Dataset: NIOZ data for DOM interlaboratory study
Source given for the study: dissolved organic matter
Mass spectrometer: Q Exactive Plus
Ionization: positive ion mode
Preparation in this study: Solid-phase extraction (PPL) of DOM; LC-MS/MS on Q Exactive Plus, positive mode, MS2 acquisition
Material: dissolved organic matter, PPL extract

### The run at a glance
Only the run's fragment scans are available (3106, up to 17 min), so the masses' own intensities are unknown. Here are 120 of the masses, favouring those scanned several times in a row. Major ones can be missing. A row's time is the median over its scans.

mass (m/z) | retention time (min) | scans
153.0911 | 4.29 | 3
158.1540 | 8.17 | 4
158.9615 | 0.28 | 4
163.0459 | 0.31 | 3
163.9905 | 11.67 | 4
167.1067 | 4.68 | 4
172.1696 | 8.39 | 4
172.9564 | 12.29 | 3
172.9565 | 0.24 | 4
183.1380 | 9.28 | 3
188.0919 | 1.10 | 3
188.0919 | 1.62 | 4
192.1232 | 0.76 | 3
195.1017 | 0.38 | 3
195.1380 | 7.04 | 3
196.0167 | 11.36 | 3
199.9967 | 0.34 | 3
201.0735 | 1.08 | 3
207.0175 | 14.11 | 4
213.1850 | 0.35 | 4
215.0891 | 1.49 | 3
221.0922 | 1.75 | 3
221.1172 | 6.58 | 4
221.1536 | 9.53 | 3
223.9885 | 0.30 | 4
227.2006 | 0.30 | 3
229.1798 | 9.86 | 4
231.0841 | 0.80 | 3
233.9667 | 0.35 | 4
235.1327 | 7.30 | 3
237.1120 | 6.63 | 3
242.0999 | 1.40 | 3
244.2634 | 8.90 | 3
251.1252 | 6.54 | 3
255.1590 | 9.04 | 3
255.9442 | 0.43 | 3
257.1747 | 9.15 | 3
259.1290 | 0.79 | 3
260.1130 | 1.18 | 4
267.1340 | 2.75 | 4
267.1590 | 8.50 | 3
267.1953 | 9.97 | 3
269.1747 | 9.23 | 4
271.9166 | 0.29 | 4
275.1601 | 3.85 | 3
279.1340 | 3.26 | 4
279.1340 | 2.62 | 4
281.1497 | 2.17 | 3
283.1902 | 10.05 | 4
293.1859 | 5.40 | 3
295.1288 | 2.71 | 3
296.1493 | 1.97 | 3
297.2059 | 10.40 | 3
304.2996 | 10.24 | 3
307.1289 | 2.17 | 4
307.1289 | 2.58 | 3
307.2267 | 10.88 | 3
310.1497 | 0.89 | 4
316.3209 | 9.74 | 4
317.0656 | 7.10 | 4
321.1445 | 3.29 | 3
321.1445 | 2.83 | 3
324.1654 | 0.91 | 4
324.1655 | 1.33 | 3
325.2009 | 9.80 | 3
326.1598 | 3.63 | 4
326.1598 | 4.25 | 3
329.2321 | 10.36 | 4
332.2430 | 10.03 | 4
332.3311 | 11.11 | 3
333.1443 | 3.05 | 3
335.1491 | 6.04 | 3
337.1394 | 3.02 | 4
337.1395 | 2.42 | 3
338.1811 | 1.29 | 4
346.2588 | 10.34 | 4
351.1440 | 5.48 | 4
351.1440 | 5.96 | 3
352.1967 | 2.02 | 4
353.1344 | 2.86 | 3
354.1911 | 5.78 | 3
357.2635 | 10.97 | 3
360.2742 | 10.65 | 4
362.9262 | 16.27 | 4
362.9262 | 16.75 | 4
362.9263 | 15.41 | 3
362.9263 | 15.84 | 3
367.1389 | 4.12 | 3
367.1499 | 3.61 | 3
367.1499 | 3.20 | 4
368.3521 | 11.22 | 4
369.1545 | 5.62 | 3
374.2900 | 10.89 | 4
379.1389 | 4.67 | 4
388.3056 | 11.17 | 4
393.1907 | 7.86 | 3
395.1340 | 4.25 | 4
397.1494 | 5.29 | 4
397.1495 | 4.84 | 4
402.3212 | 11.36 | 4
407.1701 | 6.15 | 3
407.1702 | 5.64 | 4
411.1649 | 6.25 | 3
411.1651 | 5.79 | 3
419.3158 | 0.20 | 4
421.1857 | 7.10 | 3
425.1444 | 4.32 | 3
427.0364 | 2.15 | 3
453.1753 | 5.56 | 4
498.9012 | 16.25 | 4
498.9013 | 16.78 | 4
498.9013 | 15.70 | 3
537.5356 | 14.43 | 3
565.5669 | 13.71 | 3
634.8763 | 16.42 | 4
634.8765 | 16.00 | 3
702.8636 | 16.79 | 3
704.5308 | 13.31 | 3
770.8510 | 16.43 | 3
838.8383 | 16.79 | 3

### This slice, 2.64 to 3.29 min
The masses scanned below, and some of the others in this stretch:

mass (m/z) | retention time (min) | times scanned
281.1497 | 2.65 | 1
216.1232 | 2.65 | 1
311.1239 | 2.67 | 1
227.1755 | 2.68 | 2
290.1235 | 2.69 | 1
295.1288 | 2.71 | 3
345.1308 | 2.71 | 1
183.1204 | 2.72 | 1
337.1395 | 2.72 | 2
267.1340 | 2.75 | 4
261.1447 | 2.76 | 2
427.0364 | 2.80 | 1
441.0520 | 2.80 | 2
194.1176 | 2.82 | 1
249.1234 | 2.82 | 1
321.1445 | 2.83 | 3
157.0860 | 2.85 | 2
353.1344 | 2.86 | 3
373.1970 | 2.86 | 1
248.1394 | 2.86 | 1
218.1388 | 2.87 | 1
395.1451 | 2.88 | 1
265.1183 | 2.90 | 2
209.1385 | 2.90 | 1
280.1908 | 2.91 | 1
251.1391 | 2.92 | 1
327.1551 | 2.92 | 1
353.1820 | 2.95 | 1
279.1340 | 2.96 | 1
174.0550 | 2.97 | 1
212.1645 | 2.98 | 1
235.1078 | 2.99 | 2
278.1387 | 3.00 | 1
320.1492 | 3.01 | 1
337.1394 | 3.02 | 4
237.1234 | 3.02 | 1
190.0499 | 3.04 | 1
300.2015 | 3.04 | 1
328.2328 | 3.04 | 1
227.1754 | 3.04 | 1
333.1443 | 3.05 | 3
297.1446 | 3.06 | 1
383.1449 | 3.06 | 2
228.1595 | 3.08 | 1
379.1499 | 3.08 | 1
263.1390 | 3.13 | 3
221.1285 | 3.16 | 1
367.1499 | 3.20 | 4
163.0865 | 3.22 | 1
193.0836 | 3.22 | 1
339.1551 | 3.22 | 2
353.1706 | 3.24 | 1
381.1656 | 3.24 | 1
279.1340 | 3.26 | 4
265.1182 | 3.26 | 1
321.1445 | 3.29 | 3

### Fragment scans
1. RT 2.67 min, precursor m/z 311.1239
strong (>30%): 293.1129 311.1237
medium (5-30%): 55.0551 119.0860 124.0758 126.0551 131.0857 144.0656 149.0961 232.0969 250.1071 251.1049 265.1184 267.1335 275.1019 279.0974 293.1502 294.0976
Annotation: Ion C14H19N2O6+, likely [M+H]+ of C14H18N2O6; structure open. Estimated probability 0.80.
Peak assignments:
- 55.0551 = C4H7+
- 119.0860 = C9H11+
- 124.0758 = C7H10NO+
- 126.0551 = C6H8NO2+
- 131.0857 = C10H11+
- 144.0656 = C6H10NO3+
- 149.0961 = C10H13O+
- 232.0969 = C13H14NO3+ loss of CH5NO3
- 250.1071 = C13H16NO4+ loss of CH3NO2
- 265.1184 = C13H17N2O4+ loss of CH2O2
- 294.0976 = C14H16NO6+ loss of NH3
- 311.1237 = C14H19N2O6+ precursor

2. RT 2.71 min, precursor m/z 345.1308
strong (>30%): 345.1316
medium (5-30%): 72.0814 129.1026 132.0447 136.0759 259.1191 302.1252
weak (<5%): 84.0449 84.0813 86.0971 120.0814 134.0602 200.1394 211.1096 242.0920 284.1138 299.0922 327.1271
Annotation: Ranked ion formulas (unconfirmed): C15H17N6O4+ 0.22; C15H25N2O3S2+ 0.09. Losses from the precursor: HNCO to 302.1252. Small ions: 136.0759 C8H10NO+, 129.1026 C6H13N2O+, 120.0814 C8H10N+, 86.0971 C5H12N+, 84.0813 C5H10N+, 84.0449 C4H6NO+, 72.0814 C4H10N+. Commonly read as 136.0759 (tyrosine immonium), 86.0971 (leucine or isoleucine immonium), 84.0813 (lysine or pipecolate immonium), though other structures fit.

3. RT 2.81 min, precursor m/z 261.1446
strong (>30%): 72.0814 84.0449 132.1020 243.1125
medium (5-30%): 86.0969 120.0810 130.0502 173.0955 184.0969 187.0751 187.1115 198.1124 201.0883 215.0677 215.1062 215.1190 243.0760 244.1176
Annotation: [M+H]+ of C11H20N2O5; a weak lead is gamma-Glutamylleucine, CC(C)CC(NC(=O)CCC(N)C(=O)O)C(=O)O or something close to it. Estimated probability 0.51.
Peak assignments:
- 72.0814 = C4H10N+
- 84.0449 = C4H6NO+
- 86.0969 = C5H12N+
- 120.0810 = C8H10N+
- 130.0502 = C5H8NO3+
- 132.1020 = C6H14NO2+
- 184.0969 = C9H14NO3+ loss of C2H7NO2
- 198.1124 = C10H16NO3+ loss of CH5NO2
- 201.0883 = C8H13N2O4+ loss of C3H8O

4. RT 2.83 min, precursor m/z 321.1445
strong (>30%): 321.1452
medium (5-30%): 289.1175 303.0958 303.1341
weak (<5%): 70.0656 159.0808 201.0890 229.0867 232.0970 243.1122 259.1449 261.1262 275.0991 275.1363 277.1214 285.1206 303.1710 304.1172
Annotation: Composition C16H21N2O5+; not identified further. A better scan would help confirm this.

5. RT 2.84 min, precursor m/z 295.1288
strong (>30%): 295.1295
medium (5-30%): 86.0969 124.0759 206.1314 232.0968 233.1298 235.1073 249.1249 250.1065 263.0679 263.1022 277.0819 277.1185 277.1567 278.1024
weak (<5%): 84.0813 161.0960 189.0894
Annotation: Ion C14H19N2O5+, likely [M+H]+ of C14H18N2O5; structure open. Estimated probability 0.83.
Peak assignments:
- 84.0813 = C5H10N+
- 86.0969 = C5H12N+
- 124.0759 = C7H10NO+
- 161.0960 = C11H13O+
- 206.1314 = C13H18O2+•
- 232.0968 = C13H14NO3+ loss of CH5NO2
- 233.1298 = C13H17N2O2+ loss of CH2O3
- 249.1249 = C13H17N2O3+ loss of CH2O2
- 277.1185 = C14H17N2O4+ loss of H2O
- 278.1024 = C14H16NO5+ loss of NH3
- 295.1295 = C14H19N2O5+ precursor
Chance of each structure for C14H18N2O5 [M+H]+:
- NC(=O)CCC(NC(Cc1ccccc1)C(=O)O)C(=O)O: 0.27
- Aspartame, COC(=O)C(Cc1ccccc1)NC(=O)C(N)CC(=O)O: 0.25
- Glutamylphenylalanine, NC(CCC(=O)NC(Cc1ccccc1)C(=O)O)C(=O)O: 0.05
- none of these: 0.43

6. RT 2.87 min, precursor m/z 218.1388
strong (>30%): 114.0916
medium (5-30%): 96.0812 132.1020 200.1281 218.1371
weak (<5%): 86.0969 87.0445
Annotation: Composition C10H20NO4+; not identified further. Estimated probability 1.00.
Peak assignments:
- 86.0969 = C5H12N+
- 87.0445 = C4H7O2+
- 96.0812 = C6H10N+
- 114.0916 = C6H12NO+
- 132.1020 = C6H14NO2+ loss of C4H6O2
- 200.1281 = C10H18NO3+ loss of H2O
- 218.1371 = C10H20NO4+ precursor

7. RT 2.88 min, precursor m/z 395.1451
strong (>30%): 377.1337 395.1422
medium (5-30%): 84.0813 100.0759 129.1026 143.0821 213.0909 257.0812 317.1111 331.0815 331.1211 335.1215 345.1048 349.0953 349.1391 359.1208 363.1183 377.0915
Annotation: Small ions: 143.0821 C6H11N2O2+, 129.1026 C6H13N2O+, 100.0759 C5H10NO+, 84.0813 C5H10N+. Commonly read as 84.0813 (lysine or pipecolate immonium), though other structures fit.

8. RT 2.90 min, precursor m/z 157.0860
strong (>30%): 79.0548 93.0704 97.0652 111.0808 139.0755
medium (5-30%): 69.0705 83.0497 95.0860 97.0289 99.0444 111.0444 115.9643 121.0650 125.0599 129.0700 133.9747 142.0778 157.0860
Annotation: Composition C8H13O3+; not identified further. Estimated probability 0.98.
Peak assignments:
- 69.0705 = C5H9+ loss of C3H4O3
- 79.0548 = C6H7+ loss of C2H6O3
- 83.0497 = C5H7O+ loss of C3H6O2
- 93.0704 = C7H9+ loss of CH2O2 + H2O
- 95.0860 = C7H11+ loss of CH2O3
- 97.0289 = C5H5O2+ loss of C3H8O
- 97.0652 = C6H9O+ loss of C2H4O2
- 99.0444 = C5H7O2+ loss of C3H6O
- 111.0444 = C6H7O2+ loss of C2H6O
- 111.0808 = C7H11O+ loss of CH2O2
- 121.0650 = C8H9O+ loss of 2 H2O
- 125.0599 = C7H9O2+ loss of CH4O
- 139.0755 = C8H11O2+ loss of H2O
- 157.0860 = C8H13O3+ precursor

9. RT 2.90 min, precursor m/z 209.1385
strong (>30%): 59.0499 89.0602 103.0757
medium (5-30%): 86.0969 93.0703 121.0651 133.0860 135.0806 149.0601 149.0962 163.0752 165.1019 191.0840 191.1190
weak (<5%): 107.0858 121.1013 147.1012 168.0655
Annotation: Likely COCCOCCOCCOCCO (C9H20O5, [M+H]+). Estimated probability 0.80. Likely class: Organooxygen compounds.
Peak assignments:
- 59.0499 = C3H7O+
- 89.0602 = C4H9O2+
- 93.0703 = C7H9+
- 103.0757 = C5H11O2+
- 107.0858 = C8H11+
- 121.0651 = C8H9O+
- 133.0860 = C6H13O3+ loss of C3H8O2
- 147.1012 = C7H15O3+ loss of C2H6O2
Chance of each structure for C9H20O5 [M+H]+:
- COCCOCCOCCOCCO: 0.80
- none of these: 0.20

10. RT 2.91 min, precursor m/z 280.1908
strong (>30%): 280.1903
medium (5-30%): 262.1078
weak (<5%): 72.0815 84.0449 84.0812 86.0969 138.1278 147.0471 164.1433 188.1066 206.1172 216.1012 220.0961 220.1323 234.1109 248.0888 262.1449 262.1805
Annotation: Tentative composition C16H26NO3+.

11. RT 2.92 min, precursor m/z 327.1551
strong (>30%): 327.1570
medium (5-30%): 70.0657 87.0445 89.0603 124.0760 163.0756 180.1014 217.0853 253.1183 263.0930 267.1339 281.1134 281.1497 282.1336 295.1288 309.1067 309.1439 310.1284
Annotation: Composition C15H23N2O6+; not identified further. This ion alone may not settle the call. Estimated probability 0.94.
Peak assignments:
- 70.0657 = C4H8N+
- 87.0445 = C4H7O2+
- 89.0603 = C4H9O2+
- 124.0760 = C7H10NO+
- 163.0756 = C10H11O2+
- 253.1183 = C12H17N2O4+ loss of C3H6O2
- 263.0930 = C14H15O5+
- 267.1339 = C13H19N2O4+ loss of C2H4O2
- 281.1134 = C13H17N2O5+ loss of C2H6O
- 281.1497 = C14H21N2O4+ loss of CH2O2
- 282.1336 = C14H20NO5+ loss of CH3NO
- 295.1288 = C14H19N2O5+ loss of CH4O
- 327.1570 = C15H23N2O6+ precursor

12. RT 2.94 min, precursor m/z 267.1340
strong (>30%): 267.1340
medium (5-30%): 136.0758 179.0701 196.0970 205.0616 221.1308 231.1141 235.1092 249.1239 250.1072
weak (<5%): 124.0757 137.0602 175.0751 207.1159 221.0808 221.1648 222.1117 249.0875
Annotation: Ion C13H19N2O4+, likely [M+H]+ of C13H18N2O4; structure open. Estimated probability 0.70.
Peak assignments:
- 124.0757 = C7H10NO+
- 136.0758 = C8H10NO+
- 137.0602 = C8H9O2+
- 175.0751 = C11H11O2+ loss of C2H8N2O2
- 179.0701 = C10H11O3+ loss of C3H8N2O
- 196.0970 = C10H14NO3+ loss of C3H5NO
- 205.0616 = C10H9N2O3+
- 221.0808 = C12H13O4+ loss of CH6N2
- 231.1141 = C13H15N2O2+ loss of 2 H2O
- 235.1092 = C12H15N2O3+ loss of CH4O
- 249.1239 = C13H17N2O3+ loss of H2O
- 250.1072 = C13H16NO4+ loss of NH3
- 267.1340 = C13H19N2O4+ precursor
Chance of each structure for C13H18N2O4 [M+H]+:
- jenamidine B, CC(=CC(C)O)C1=CC(=O)N2CCCC(=O)C2(O)N1: 0.08
- 2-(4-aminobutanoylamino)-3-(4-hydroxyphenyl)propanoic acid, NCCCC(=O)NC(Cc1ccc(O)cc1)C(=O)O: 0.06
- none of these: 0.86

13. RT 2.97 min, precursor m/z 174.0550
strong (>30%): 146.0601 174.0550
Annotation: Composition C10H8NO2+; not identified further. Estimated probability 1.00.
Peak assignments:
- 146.0601 = C9H8NO+ loss of CO
- 174.0550 = C10H8NO2+ precursor

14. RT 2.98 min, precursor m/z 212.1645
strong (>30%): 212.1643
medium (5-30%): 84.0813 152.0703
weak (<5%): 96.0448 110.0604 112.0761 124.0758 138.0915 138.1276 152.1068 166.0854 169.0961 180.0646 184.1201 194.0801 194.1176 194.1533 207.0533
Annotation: Composition C12H22NO2+; not identified further.

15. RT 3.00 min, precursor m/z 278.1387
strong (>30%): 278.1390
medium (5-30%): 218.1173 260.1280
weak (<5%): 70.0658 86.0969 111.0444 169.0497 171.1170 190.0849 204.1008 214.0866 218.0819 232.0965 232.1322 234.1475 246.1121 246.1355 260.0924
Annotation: Composition C15H20NO4+; not identified further. Estimated probability 1.00.
Peak assignments:
- 70.0658 = C4H8N+
- 86.0969 = C5H12N+
- 111.0444 = C6H7O2+
- 169.0497 = C8H9O4+
- 171.1170 = C13H15+
- 214.0866 = C13H12NO2+
- 218.0819 = C12H12NO3+ loss of C3H8O
- 218.1173 = C13H16NO2+ loss of C2H4O2
- 260.1280 = C15H18NO3+ loss of H2O
- 278.1390 = C15H20NO4+ precursor

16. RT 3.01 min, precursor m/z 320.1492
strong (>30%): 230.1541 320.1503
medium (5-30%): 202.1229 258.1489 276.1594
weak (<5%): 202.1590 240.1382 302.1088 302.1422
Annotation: Composition C17H22NO5+; not identified further. Estimated probability 0.98.
Peak assignments:
- 202.1229 = C13H16NO+
- 202.1590 = C14H20N+
- 230.1541 = C15H20NO+ loss of C2H2O4
- 240.1382 = C16H18NO+ loss of CH4O4
- 258.1489 = C16H20NO2+ loss of CH2O3
- 276.1594 = C16H22NO3+ loss of CO2
- 320.1503 = C17H22NO5+ precursor

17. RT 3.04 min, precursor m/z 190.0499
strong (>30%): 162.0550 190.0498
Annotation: [M+H]+ of C10H7NO3; best candidate, uncertain: Kynurenic acid, O=C(O)c1cc(=O)c2ccccc2[nH]1. Estimated probability 0.61.
Peak assignments:
- 162.0550 = C9H8NO2+ loss of CO
- 190.0498 = C10H8NO3+ precursor
Chance of each structure for C10H7NO3 [M+H]+:
- Kynurenic acid, O=C(O)c1cc(=O)c2ccccc2[nH]1: 0.61
- 8-hydroxy-2-quinolinecarboxylic acid, O=C(O)c1ccc2cccc(O)c2n1: 0.05
- none of these: 0.34

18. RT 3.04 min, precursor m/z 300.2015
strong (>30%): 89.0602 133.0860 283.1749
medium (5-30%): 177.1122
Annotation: C12H26O7, seen as [M+NH4]+; assigned to Hexaethylene glycol, OCCOCCOCCOCCOCCOCCO. Estimated probability 0.95.
Peak assignments:
- 89.0602 = C4H9O2+
- 133.0860 = C6H13O3+
Chance of each structure for C12H26O7 [M+NH4]+:
- Hexaethylene glycol, OCCOCCOCCOCCOCCOCCO: 0.95
- none of these: 0.05

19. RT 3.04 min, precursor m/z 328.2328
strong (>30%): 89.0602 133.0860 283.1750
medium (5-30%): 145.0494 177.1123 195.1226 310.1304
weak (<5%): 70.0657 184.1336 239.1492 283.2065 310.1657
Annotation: Ion C14H34NO7+, likely [M+NH4]+ of C14H30O7; structure open. Estimated probability 0.94. Likely class: Organooxygen compounds.
Peak assignments:
- 89.0602 = C4H9O2+
- 133.0860 = C6H13O3+
- 145.0494 = C6H9O4+
- 177.1123 = C8H17O4+
- 195.1226 = C8H19O5+
- 239.1492 = C10H23O6+ loss of C4H11NO
- 283.1750 = C12H27O7+ loss of C2H7N

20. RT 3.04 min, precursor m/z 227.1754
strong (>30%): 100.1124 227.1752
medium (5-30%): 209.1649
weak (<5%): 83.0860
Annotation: Composition C12H23N2O2+; not identified further. Estimated probability 1.00.
Peak assignments:
- 83.0860 = C6H11+
- 100.1124 = C6H14N+
- 209.1649 = C12H21N2O+ loss of H2O
- 227.1752 = C12H23N2O2+ precursor

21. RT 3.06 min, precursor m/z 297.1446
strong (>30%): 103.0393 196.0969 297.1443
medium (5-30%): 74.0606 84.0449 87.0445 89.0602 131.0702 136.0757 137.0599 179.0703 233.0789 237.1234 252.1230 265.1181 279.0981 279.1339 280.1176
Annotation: Ion C14H21N2O5+, likely [M+H]+ of C14H20N2O5; structure open. Estimated probability 0.97.
Peak assignments:
- 74.0606 = C3H8NO+
- 84.0449 = C4H6NO+
- 87.0445 = C4H7O2+
- 89.0602 = C4H9O2+
- 103.0393 = C4H7O3+
- 131.0702 = C6H11O3+
- 136.0757 = C8H10NO+
- 137.0599 = C8H9O2+
- 179.0703 = C10H11O3+
- 196.0969 = C10H14NO3+
- 237.1234 = C12H17N2O3+ loss of C2H4O2
- 252.1230 = C13H18NO4+ loss of CH3NO
- 265.1181 = C13H17N2O4+ loss of CH4O
- 279.1339 = C14H19N2O4+ loss of H2O
- 297.1443 = C14H21N2O5+ precursor
Chance of each structure for C14H20N2O5 [M+H]+:
- COC(=O)C(Cc1ccc(O)cc1)NC(=O)C(N)C(C)O (in silico): 0.21
- none of these: 0.79

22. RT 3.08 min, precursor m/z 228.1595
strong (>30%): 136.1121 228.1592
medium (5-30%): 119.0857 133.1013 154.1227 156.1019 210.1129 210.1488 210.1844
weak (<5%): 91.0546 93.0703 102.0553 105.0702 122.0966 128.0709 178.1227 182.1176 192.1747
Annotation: Ion C12H22NO3+, likely [M+H]+ of C12H21NO3; structure open. Estimated probability 0.95.
Peak assignments:
- 91.0546 = C7H7+
- 93.0703 = C7H9+
- 102.0553 = C4H8NO2+
- 105.0702 = C8H9+
- 119.0857 = C9H11+
- 122.0966 = C8H12N+
- 128.0709 = C6H10NO2+
- 133.1013 = C10H13+
- 136.1121 = C9H14N+ loss of C3H8O3
- 154.1227 = C9H16NO+ loss of C3H6O2
- 156.1019 = C8H14NO2+ loss of C4H8O
- 178.1227 = C11H16NO+
- 182.1176 = C10H16NO2+ loss of C2H6O
- 210.1488 = C12H20NO2+ loss of H2O
- 228.1592 = C12H22NO3+ precursor

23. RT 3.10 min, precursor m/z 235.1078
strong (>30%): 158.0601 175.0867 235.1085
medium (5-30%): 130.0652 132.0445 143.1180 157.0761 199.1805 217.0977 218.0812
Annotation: Ion C12H15N2O3+, likely [M+H]+ of C12H14N2O3; structure open. Estimated probability 0.92.
Peak assignments:
- 130.0652 = C9H8N+
- 132.0445 = C8H6NO+
- 157.0761 = C10H9N2+ loss of C2H6O3
- 158.0601 = C10H8NO+ loss of C2H7NO2
- 175.0867 = C10H11N2O+ loss of C2H4O2
- 217.0977 = C12H13N2O2+ loss of H2O
- 218.0812 = C12H12NO3+ loss of NH3
- 235.1085 = C12H15N2O3+ precursor
Chance of each structure for C12H14N2O3 [M+H]+:
- COC(=O)C(N)CC1C(=O)Nc2ccccc21 (in silico): 0.15
- COC(=O)CC1c2ccccc2NC(=O)C1N: 0.05
- COC(=O)C1CC2c3ccccc3NOC2N1: 0.05
- COC(=O)C1CC2(O)c3ccccc3NC2N1: 0.05
- none of these: 0.70

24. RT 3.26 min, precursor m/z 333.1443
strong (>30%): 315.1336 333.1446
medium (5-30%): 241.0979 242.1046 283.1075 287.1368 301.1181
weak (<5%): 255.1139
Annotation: Ion C17H21N2O5+, likely [M+H]+ of C17H20N2O5; structure open.

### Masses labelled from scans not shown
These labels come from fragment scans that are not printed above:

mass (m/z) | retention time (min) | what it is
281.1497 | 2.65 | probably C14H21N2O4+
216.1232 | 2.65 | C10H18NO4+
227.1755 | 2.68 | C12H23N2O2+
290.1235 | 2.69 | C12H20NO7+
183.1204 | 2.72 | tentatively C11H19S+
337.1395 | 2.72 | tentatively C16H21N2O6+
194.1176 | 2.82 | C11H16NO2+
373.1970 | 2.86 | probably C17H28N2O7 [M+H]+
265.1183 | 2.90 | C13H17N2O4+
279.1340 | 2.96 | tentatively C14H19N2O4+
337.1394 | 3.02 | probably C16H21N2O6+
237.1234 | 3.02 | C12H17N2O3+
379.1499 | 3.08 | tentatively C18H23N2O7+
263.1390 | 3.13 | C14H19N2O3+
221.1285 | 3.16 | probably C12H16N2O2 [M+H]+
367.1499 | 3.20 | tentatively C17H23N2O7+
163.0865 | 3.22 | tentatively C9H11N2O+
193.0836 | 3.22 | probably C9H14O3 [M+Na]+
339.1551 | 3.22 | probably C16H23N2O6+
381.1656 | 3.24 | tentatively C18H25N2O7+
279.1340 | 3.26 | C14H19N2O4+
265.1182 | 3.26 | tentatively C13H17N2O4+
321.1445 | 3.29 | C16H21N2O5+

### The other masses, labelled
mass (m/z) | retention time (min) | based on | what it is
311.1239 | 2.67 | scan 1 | probably C14H18N2O6 [M+H]+
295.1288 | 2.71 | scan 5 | probably C14H18N2O5 [M+H]+
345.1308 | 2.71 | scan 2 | unassigned
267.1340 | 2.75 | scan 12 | probably C13H18N2O4 [M+H]+
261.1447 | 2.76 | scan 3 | tentatively gamma-Glutamylleucine or an isomer, C11H20N2O5 [M+H]+
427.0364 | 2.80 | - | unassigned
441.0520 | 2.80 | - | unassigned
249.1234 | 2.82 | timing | probably [M+H-H2O]+ of the molecule that gives 267.1340 (C13H18N2O4)
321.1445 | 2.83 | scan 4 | probably C16H21N2O5+
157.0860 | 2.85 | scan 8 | C8H13O3+
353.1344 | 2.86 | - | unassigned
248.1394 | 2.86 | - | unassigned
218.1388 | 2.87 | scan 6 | C10H20NO4+
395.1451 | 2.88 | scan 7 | unassigned
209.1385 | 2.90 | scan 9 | likely COCCOCCOCCOCCO, C9H20O5 [M+H]+, usually a lab contaminant
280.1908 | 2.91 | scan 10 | tentatively C16H26NO3+
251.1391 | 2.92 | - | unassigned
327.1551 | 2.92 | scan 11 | probably C15H23N2O6+
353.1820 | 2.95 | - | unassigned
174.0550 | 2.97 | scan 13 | C10H8NO2+
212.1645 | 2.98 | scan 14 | probably C12H22NO2+
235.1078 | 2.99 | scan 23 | probably C12H14N2O3 [M+H]+
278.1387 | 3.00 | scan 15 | C15H20NO4+
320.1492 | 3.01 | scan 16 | C17H22NO5+
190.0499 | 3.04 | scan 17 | tentatively Kynurenic acid, C10H7NO3 [M+H]+
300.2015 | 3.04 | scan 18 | Hexaethylene glycol, C12H26O7 [M+NH4]+, usually a lab contaminant
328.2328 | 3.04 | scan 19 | probably C14H30O7 [M+NH4]+
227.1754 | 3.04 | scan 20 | C12H23N2O2+
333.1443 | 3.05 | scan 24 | probably C17H20N2O5 [M+H]+
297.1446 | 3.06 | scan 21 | probably C14H20N2O5 [M+H]+
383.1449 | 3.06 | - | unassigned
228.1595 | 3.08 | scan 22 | probably C12H21NO3 [M+H]+
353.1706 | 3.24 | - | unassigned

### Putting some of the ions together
- At 2.75 min, 2 masses probably come from one molecule, C13H18N2O4: 267.1340 [M+H]+ and 249.1234 [M+H-H2O]+.